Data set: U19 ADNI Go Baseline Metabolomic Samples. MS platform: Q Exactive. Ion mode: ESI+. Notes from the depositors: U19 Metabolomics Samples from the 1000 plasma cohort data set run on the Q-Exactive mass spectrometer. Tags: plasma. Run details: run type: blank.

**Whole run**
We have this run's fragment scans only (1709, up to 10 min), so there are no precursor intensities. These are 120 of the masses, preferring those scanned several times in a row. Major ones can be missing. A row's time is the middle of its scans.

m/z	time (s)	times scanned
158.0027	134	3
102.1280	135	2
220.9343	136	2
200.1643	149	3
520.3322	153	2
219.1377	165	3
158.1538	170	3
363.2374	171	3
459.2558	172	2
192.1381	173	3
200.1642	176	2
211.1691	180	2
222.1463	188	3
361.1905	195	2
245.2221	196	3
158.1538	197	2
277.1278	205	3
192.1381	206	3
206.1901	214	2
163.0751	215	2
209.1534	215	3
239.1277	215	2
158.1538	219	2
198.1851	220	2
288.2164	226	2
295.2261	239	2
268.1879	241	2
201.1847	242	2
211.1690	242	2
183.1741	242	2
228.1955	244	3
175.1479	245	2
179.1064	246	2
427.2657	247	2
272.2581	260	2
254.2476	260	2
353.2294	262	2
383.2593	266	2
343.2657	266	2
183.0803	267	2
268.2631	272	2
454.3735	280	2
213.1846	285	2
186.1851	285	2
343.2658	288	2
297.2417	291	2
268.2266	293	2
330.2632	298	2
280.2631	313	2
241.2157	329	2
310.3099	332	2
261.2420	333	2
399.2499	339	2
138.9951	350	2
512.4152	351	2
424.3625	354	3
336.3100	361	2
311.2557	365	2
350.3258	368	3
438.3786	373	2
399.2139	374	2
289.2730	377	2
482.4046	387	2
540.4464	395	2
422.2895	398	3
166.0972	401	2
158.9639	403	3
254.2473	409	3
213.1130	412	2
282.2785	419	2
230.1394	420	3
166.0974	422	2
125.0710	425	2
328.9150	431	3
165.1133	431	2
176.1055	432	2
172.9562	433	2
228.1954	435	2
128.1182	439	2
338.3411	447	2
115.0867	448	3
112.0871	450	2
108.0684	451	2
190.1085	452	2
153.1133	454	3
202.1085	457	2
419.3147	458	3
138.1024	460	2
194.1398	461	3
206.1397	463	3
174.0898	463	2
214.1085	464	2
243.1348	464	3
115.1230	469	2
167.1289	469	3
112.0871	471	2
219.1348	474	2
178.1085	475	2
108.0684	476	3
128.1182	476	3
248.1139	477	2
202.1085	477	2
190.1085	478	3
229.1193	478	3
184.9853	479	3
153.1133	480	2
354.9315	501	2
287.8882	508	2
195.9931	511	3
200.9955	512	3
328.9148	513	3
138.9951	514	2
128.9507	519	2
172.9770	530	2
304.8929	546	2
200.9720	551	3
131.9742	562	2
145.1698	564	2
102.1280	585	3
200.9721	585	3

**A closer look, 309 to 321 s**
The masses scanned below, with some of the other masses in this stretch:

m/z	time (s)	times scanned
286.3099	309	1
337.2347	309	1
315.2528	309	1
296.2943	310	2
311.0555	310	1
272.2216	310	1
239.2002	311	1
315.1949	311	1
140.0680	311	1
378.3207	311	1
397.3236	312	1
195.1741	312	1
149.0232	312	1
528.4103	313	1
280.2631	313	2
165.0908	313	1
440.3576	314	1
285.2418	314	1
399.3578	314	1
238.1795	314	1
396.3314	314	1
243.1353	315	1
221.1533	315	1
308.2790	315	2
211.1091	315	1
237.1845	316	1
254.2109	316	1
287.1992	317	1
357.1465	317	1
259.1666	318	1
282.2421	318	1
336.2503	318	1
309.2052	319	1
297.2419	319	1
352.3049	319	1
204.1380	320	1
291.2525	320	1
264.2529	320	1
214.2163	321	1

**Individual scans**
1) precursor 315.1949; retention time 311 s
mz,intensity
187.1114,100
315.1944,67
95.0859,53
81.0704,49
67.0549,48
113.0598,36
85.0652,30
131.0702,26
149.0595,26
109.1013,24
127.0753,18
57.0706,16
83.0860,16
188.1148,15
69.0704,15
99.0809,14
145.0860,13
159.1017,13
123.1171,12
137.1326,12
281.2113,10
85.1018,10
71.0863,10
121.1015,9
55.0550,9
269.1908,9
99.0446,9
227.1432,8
The ion is C20H27O3+. (p = 0.99).
Peaks: 55.0550 C4H7+; 57.0706 C4H9+; 67.0549 C5H7+; 69.0704 C5H9+; 71.0863 C5H11+; 81.0704 C6H9+; 83.0860 C6H11+; 85.0652 C5H9O+; 85.1018 C6H13+; 95.0859 C7H11+; 99.0446 C5H7O2+; 99.0809 C6H11O+; 109.1013 C8H13+; 113.0598 C6H9O2+; 121.1015 C9H13+; 123.1171 C9H15+; 127.0753 C7H11O2+; 131.0702 C6H11O3+; 137.1326 C10H17+; 145.0860 C7H13O3+; 149.0595 C9H9O2+; 159.1017 C8H15O3+; 187.1114 C13H15O+; 227.1432 C16H19O+; 269.1908 C19H25O+; 315.1944 C20H27O3+ precursor

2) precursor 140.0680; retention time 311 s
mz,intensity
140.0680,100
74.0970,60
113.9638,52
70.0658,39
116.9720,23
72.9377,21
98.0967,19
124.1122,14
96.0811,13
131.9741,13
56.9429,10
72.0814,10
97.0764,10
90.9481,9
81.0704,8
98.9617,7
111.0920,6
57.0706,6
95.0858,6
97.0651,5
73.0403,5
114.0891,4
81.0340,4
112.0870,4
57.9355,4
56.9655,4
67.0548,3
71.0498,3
Fragments with one fitting formula: 72.0814 C4H10N+, 67.0548 C5H7+.

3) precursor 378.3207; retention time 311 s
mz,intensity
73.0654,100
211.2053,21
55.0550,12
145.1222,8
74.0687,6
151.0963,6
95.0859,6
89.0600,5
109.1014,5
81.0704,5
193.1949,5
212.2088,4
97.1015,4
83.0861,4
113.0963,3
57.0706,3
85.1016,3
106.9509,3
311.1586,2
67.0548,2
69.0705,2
Ion C20H44NO5+, likely [M+NH4]+ of C20H40O5; structure open. (p = 0.88). Class: Organooxygen compounds.
Peaks: 55.0550 C4H7+; 73.0654 C4H9O+; 81.0704 C6H9+; 95.0859 C7H11+; 109.1014 C8H13+; 145.1222 C8H17O2+; 151.0963 C6H15O4+; 193.1949 C14H25+

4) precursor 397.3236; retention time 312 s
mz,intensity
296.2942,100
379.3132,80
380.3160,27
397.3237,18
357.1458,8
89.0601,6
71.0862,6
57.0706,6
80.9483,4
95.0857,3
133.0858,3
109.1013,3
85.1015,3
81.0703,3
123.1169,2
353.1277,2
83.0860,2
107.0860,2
Precursor loses H2O to 379.3132. Fragments with one fitting formula: 89.0601 C4H9O2+.

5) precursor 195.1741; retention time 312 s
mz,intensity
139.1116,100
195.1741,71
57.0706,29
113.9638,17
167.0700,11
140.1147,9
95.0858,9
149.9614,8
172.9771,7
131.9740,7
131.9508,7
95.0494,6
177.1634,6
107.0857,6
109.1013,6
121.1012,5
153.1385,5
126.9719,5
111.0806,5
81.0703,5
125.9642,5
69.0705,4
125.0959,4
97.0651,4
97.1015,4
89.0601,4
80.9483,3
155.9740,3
Ion C13H23O+, likely [M+H]+ of C13H22O; structure open. (p = 0.92).
Peaks: 57.0706 C4H9+; 69.0705 C5H9+; 81.0703 C6H9+; 95.0494 C6H7O+; 95.0858 C7H11+; 107.0857 C8H11+; 109.1013 C8H13+; 111.0806 C7H11O+; 121.1012 C9H13+; 139.1116 C9H15O+; 177.1634 C13H21+; 195.1741 C13H23O+ precursor

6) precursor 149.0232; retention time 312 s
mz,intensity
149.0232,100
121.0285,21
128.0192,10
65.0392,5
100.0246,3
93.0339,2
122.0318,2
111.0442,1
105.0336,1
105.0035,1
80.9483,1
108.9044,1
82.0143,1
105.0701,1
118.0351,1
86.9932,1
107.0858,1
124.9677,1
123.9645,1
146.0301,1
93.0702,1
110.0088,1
The ion is C8H5O3+. (p = 1.00).
Peaks: 65.0392 C5H5+; 93.0339 C6H5O+; 105.0336 C7H5O+; 121.0285 C7H5O2+; 149.0232 C8H5O3+ precursor

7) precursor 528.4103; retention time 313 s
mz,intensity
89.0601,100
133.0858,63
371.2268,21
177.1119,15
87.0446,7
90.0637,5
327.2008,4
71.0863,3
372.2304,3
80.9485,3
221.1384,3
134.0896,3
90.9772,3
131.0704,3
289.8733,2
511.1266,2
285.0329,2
Ion C26H58NO9+, likely [M+NH4]+ of C26H54O9; structure open. (p = 0.98). Class: Organooxygen compounds.
Peaks: 87.0446 C4H7O2+; 89.0601 C4H9O2+; 133.0858 C6H13O3+; 177.1119 C8H17O4+
Structure candidates for C26H54O9 [M+NH4]+, most likely first: 0.12 CCCCCCCCCCOCCOCCOCCOCCOCCOCCOCCOCCO; 0.07 CCCCCCC(CCC)OCCOCCOCCOCCOCCOCCOCCOCCO; 0.04 CCCCCCCCC(C)OCCOCCOCCOCCOCCOCCOCCOCCO (in silico); 0.77 not listed

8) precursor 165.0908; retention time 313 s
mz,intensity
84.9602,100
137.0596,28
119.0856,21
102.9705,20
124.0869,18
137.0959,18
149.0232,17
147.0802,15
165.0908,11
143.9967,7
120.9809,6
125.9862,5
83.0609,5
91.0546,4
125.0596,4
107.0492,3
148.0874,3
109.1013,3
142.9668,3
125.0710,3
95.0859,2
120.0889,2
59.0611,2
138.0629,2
Ion C10H13O2+, likely [M+H]+ of C10H12O2; structure open. Much of the strong signal is not assigned to this ion.

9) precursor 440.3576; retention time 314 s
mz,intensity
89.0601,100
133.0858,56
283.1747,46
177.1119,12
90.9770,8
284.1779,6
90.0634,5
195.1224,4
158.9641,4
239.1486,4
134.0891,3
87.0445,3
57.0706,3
Ion C22H50NO7+, likely [M+NH4]+ of C22H46O7; structure open. (p = 0.94). Class: Organooxygen compounds.
Peaks: 89.0601 C4H9O2+; 133.0858 C6H13O3+; 177.1119 C8H17O4+; 283.1747 C12H27O7+
Structure candidates for C22H46O7 [M+NH4]+, most likely first: 0.42 CCCCCCCCCCOCCOCCOCCOCCOCCOCCO; 0.05 CCCCCCCCC(C)OCCOCCOCCOCCOCCOCCO (in silico); 0.05 CCCCCC(CCC)COCCOCCOCCOCCOCCOCCO; 0.48 not listed

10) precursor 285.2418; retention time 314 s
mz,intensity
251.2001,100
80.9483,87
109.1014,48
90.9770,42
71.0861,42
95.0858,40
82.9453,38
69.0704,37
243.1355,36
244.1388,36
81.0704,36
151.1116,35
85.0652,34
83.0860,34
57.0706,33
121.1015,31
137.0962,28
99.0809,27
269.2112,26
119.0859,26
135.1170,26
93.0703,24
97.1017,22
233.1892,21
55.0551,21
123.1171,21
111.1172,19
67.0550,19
A weak lead: FA 16:1;O methyl ester, C17H32O3, [M+H]+. (p = 0.76).
Peaks: 55.0551 C4H7+; 57.0706 C4H9+; 67.0550 C5H7+; 69.0704 C5H9+; 71.0861 C5H11+; 81.0704 C6H9+; 83.0860 C6H11+; 85.0652 C5H9O+; 93.0703 C7H9+; 95.0858 C7H11+; 97.1017 C7H13+; 99.0809 C6H11O+; 109.1014 C8H13+; 111.1172 C8H15+; 119.0859 C9H11+; 121.1015 C9H13+; 123.1171 C9H15+; 135.1170 C10H15+; 137.0962 C9H13O+; 151.1116 C10H15O+; 251.2001 C16H27O2+; 269.2112 C16H29O3+

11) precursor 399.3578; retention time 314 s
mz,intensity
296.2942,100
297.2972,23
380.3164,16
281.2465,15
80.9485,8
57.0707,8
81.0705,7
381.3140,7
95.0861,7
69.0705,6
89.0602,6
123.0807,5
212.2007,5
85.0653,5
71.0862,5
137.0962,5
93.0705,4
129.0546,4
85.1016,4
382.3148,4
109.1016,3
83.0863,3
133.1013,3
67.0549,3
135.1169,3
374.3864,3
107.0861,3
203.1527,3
The ion is C23H47N2O3+.

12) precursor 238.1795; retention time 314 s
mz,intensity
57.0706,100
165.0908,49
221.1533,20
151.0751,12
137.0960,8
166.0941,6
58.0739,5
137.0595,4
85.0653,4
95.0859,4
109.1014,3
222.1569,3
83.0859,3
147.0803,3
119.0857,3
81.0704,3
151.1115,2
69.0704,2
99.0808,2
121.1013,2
Tentatively 2,6-Di-tert-butyl-1,4-benzoquinone, CC(C)(C)C1=CC(=O)C=C(C(C)(C)C)C1=O (C14H20O2, [M+NH4]+). (p = 0.61).
Peaks: 57.0706 C4H9+; 85.0653 C5H9O+; 137.0595 C8H9O2+; 137.0960 C9H13O+; 151.0751 C9H11O2+; 165.0908 C10H13O2+; 221.1533 C14H21O2+
Structure candidates for C14H20O2 [M+NH4]+, most likely first: 0.61 2,6-Di-tert-butyl-1,4-benzoquinone, CC(C)(C)C1=CC(=O)C=C(C(C)(C)C)C1=O; 0.12 CC(C)(C)C1=CC(=O)C(C(C)(C)C)=CC1=O; 0.27 not listed

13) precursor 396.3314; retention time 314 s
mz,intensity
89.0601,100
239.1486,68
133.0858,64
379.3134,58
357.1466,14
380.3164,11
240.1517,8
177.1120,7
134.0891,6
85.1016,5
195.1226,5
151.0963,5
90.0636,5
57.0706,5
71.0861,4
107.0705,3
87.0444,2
Tentatively 2-[2-[2-[2-(2-decoxyethoxy)ethoxy]ethoxy]ethoxy]ethanol, CCCCCCCCCCOCCOCCOCCOCCOCCO or a related isomer (C20H42O6, [M+NH4]+). (p = 0.56).
Peaks: 57.0706 C4H9+; 71.0861 C5H11+; 85.1016 C6H13+; 89.0601 C4H9O2+; 133.0858 C6H13O3+; 151.0963 C6H15O4+; 177.1120 C8H17O4+; 195.1226 C8H19O5+; 239.1486 C10H23O6+

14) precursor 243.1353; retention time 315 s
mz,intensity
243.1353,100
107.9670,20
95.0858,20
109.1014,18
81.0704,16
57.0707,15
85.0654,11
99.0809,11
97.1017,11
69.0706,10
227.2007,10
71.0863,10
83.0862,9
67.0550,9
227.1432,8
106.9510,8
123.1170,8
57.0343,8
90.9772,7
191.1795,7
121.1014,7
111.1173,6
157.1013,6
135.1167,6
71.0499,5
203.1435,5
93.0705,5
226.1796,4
Elutes with scan 12, and the two masses fit one molecule, C14H20O2, as [M+NH4]+ there and [M+Na]+ here. That would make the ion C14H20NaO2+.
Peaks: 57.0343 C3H5O+; 57.0707 C4H9+; 67.0550 C5H7+; 69.0706 C5H9+; 71.0499 C4H7O+; 71.0863 C5H11+; 81.0704 C6H9+; 83.0862 C6H11+; 85.0654 C5H9O+; 93.0705 C7H9+; 95.0858 C7H11+; 97.1017 C7H13+; 99.0809 C6H11O+; 109.1014 C8H13+; 111.1173 C8H15+; 121.1014 C9H13+; 123.1170 C9H15+; 135.1167 C10H15+; 157.1013 C12H13+; 203.1435 C14H19O+; 243.1353 C14H20NaO2+ precursor

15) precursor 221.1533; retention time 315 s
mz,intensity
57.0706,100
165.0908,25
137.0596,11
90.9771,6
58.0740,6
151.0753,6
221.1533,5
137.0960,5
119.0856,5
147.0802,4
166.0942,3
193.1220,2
Elutes with scan 12, and together they fit one molecule, C14H20O2, as [M+NH4]+ there and [M+H]+ here. [M+H]+ of C14H20O2, probably 2,6-Di-tert-butyl-1,4-benzoquinone, CC(C)(C)C1=CC(=O)C=C(C(C)(C)C)C1=O. (p = 0.80).
Peaks: 57.0706 C4H9+ (piece *C(C)(C)C); 119.0856 C9H11+; 137.0596 C8H9O2+; 137.0960 C9H13O+; 147.0802 C10H11O+; 151.0753 C9H11O2+; 165.0908 C10H13O2+ (piece *C1=CC(=O)C=C(C(C)(C)C)C1=O); 221.1533 C14H21O2+ precursor
Structure candidates for C14H20O2 [M+H]+, most likely first: 0.80 2,6-Di-tert-butyl-1,4-benzoquinone, CC(C)(C)C1=CC(=O)C=C(C(C)(C)C)C1=O; 0.08 CC(C)(C)C1=CC(=O)C(C(C)(C)C)=CC1=O; 0.12 not listed

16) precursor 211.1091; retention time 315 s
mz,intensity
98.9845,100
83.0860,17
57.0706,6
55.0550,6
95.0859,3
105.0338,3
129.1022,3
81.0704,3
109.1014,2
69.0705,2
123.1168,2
Best ion formula, uncertain: C8H20O4P+. (p = 0.55). Class: Organic phosphoric acids and derivatives.
Peaks: 55.0550 C4H7+; 57.0706 C4H9+; 83.0860 C6H11+; 98.9845 H4O4P+
Structure candidates for C8H19O4P [M+H]+, most likely first: 0.21 Octyl dihydrogen phosphate, CCCCCCCCOP(=O)(O)O; 0.79 not listed

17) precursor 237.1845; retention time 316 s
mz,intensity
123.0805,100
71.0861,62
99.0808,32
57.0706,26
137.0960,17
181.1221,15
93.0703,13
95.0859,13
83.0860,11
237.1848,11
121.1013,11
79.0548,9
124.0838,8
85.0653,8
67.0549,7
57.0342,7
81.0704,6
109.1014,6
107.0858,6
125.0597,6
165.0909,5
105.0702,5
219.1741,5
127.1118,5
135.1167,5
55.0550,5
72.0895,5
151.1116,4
The ion is C15H25O2+. (p = 1.00).
Peaks: 55.0550 C4H7+; 57.0342 C3H5O+; 57.0706 C4H9+; 67.0549 C5H7+; 71.0861 C5H11+; 79.0548 C6H7+; 81.0704 C6H9+; 83.0860 C6H11+; 85.0653 C5H9O+; 93.0703 C7H9+; 95.0859 C7H11+; 99.0808 C6H11O+; 105.0702 C8H9+; 107.0858 C8H11+; 109.1014 C8H13+; 121.1013 C9H13+; 123.0805 C8H11O+; 125.0597 C7H9O2+; 127.1118 C8H15O+; 135.1167 C10H15+; 137.0960 C9H13O+; 151.1116 C10H15O+; 165.0909 C10H13O2+; 181.1221 C11H17O2+; 219.1741 C15H23O+; 237.1848 C15H25O2+ precursor

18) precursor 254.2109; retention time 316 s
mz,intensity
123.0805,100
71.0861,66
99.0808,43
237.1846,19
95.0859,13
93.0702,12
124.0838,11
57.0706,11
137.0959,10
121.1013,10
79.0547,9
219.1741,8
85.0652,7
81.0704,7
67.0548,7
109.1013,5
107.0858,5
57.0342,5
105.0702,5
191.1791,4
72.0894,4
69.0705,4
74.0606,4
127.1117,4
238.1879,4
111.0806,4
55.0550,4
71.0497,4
The ion is C15H28NO2+. (p = 1.00).
Peaks: 57.0342 C3H5O+; 57.0706 C4H9+; 67.0548 C5H7+; 69.0705 C5H9+; 71.0861 C5H11+; 79.0547 C6H7+; 81.0704 C6H9+; 85.0652 C5H9O+; 93.0702 C7H9+; 95.0859 C7H11+; 99.0808 C6H11O+; 105.0702 C8H9+; 107.0858 C8H11+; 109.1013 C8H13+; 121.1013 C9H13+; 123.0805 C8H11O+; 137.0959 C9H13O+; 191.1791 C14H23+; 219.1741 C15H23O+; 237.1846 C15H25O2+

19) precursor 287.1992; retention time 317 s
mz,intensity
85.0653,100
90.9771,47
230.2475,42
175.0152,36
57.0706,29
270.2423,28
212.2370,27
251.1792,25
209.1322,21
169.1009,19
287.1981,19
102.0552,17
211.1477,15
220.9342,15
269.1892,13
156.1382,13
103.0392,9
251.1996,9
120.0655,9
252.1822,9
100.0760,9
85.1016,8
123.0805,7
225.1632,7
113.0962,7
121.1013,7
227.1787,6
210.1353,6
Best ion formula, uncertain: C19H27O2+. A better scan would help confirm this.

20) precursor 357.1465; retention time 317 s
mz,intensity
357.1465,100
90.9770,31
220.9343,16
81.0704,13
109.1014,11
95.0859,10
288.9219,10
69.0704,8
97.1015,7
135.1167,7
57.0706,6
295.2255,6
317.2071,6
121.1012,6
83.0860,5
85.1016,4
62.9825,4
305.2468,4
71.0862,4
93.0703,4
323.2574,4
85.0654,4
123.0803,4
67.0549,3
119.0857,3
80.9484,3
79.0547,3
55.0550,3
Fragments with one fitting formula: 135.1167 C10H15+, 123.0803 C8H11O+, 121.1012 C9H13+, 119.0857 C9H11+, 109.1014 C8H13+, 97.1015 C7H13+, 95.0859 C7H11+, 93.0703 C7H9+, 85.1016 C6H13+, 83.0860 C6H11+, 81.0704 C6H9+, 79.0547 C6H7+, 69.0704 C5H9+.

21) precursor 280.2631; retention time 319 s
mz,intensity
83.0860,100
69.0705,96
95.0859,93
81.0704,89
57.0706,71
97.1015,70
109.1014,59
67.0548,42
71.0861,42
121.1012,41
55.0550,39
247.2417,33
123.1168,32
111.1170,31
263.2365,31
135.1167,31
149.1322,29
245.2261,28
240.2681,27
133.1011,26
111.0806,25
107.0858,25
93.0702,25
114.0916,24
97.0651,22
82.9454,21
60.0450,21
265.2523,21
The ion is C18H34NO+. (p = 1.00). Class: Fatty Acyls.
Peaks: 55.0550 C4H7+; 57.0706 C4H9+; 60.0450 C2H6NO+; 67.0548 C5H7+; 69.0705 C5H9+; 71.0861 C5H11+; 81.0704 C6H9+; 83.0860 C6H11+; 93.0702 C7H9+; 95.0859 C7H11+; 97.0651 C6H9O+; 97.1015 C7H13+; 107.0858 C8H11+; 109.1014 C8H13+; 111.0806 C7H11O+; 111.1170 C8H15+; 114.0916 C6H12NO+; 121.1012 C9H13+; 123.1168 C9H15+; 133.1011 C10H13+; 135.1167 C10H15+; 149.1322 C11H17+; 245.2261 C18H29+; 263.2365 C18H31O+

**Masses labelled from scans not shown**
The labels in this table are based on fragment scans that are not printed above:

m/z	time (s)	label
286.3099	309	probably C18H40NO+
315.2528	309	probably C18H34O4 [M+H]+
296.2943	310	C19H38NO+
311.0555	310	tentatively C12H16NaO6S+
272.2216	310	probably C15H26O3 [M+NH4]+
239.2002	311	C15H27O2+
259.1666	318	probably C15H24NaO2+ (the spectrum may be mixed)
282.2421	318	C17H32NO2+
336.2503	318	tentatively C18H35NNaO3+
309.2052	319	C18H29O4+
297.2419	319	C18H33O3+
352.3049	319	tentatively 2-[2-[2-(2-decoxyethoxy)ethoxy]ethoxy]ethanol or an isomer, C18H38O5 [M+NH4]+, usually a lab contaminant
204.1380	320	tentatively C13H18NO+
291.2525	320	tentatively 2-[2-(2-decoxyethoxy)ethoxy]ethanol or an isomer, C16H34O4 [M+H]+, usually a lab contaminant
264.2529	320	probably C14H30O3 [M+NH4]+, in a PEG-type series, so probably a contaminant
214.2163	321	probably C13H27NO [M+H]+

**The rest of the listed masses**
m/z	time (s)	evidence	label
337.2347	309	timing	probably [M+Na]+ of the molecule that gives 315.2528 (C18H34O4)
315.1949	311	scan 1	C20H27O3+
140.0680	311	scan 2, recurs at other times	no label (perhaps background, or a peak's tail)
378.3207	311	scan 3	probably C20H40O5 [M+NH4]+
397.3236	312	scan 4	no label
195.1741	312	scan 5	probably C13H22O [M+H]+
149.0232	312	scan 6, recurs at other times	C8H5O3+ (perhaps background, or a peak's tail)
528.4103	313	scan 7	probably C26H54O9 [M+NH4]+
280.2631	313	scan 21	C18H34NO+
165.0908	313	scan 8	probably C10H12O2 [M+H]+ (the spectrum may be mixed)
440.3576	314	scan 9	probably C22H46O7 [M+NH4]+, in a PEG-type series, so probably a contaminant
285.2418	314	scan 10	tentatively FA 16:1;O methyl ester, C17H32O3 [M+H]+
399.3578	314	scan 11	probably C23H47N2O3+
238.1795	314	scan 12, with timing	probably [M+NH4]+ of the molecule that gives 221.1533 (likely 2,6-Di-tert-butyl-1,4-benzoquinone), usually a lab contaminant
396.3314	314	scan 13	tentatively 2-[2-[2-[2-(2-decoxyethoxy)ethoxy]ethoxy]ethoxy]ethanol or an isomer, C20H42O6 [M+NH4]+, usually a lab contaminant
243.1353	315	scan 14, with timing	probably [M+Na]+ of the molecule that gives 221.1533 (likely 2,6-Di-tert-butyl-1,4-benzoquinone), usually a lab contaminant
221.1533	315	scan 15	likely 2,6-Di-tert-butyl-1,4-benzoquinone, C14H20O2 [M+H]+, usually a lab contaminant
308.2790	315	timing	probably [M+NH4]+ of the molecule that gives 291.2525 (tentatively 2-[2-(2-decoxyethoxy)ethoxy]ethanol or an isomer), usually a lab contaminant
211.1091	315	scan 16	tentatively C8H20O4P+
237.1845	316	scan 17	C15H25O2+
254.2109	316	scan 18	C15H28NO2+
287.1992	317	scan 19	tentatively C19H27O2+
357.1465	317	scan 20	no label

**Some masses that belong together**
- At 309 s, 2 masses probably come from one molecule, C18H34O4: 315.2528 [M+H]+ and 337.2347 [M+Na]+.
- At 315 s, 3 masses probably come from one molecule, likely 2,6-Di-tert-butyl-1,4-benzoquinone (C14H20O2), usually a lab contaminant: 221.1533 [M+H]+, 243.1353 [M+Na]+ and 238.1795 [M+NH4]+.
- At 320 s, 2 masses probably come from one molecule, tentatively 2-[2-(2-decoxyethoxy)ethoxy]ethanol or an isomer (C16H34O4), usually a lab contaminant: 291.2525 [M+H]+ and 308.2790 [M+NH4]+.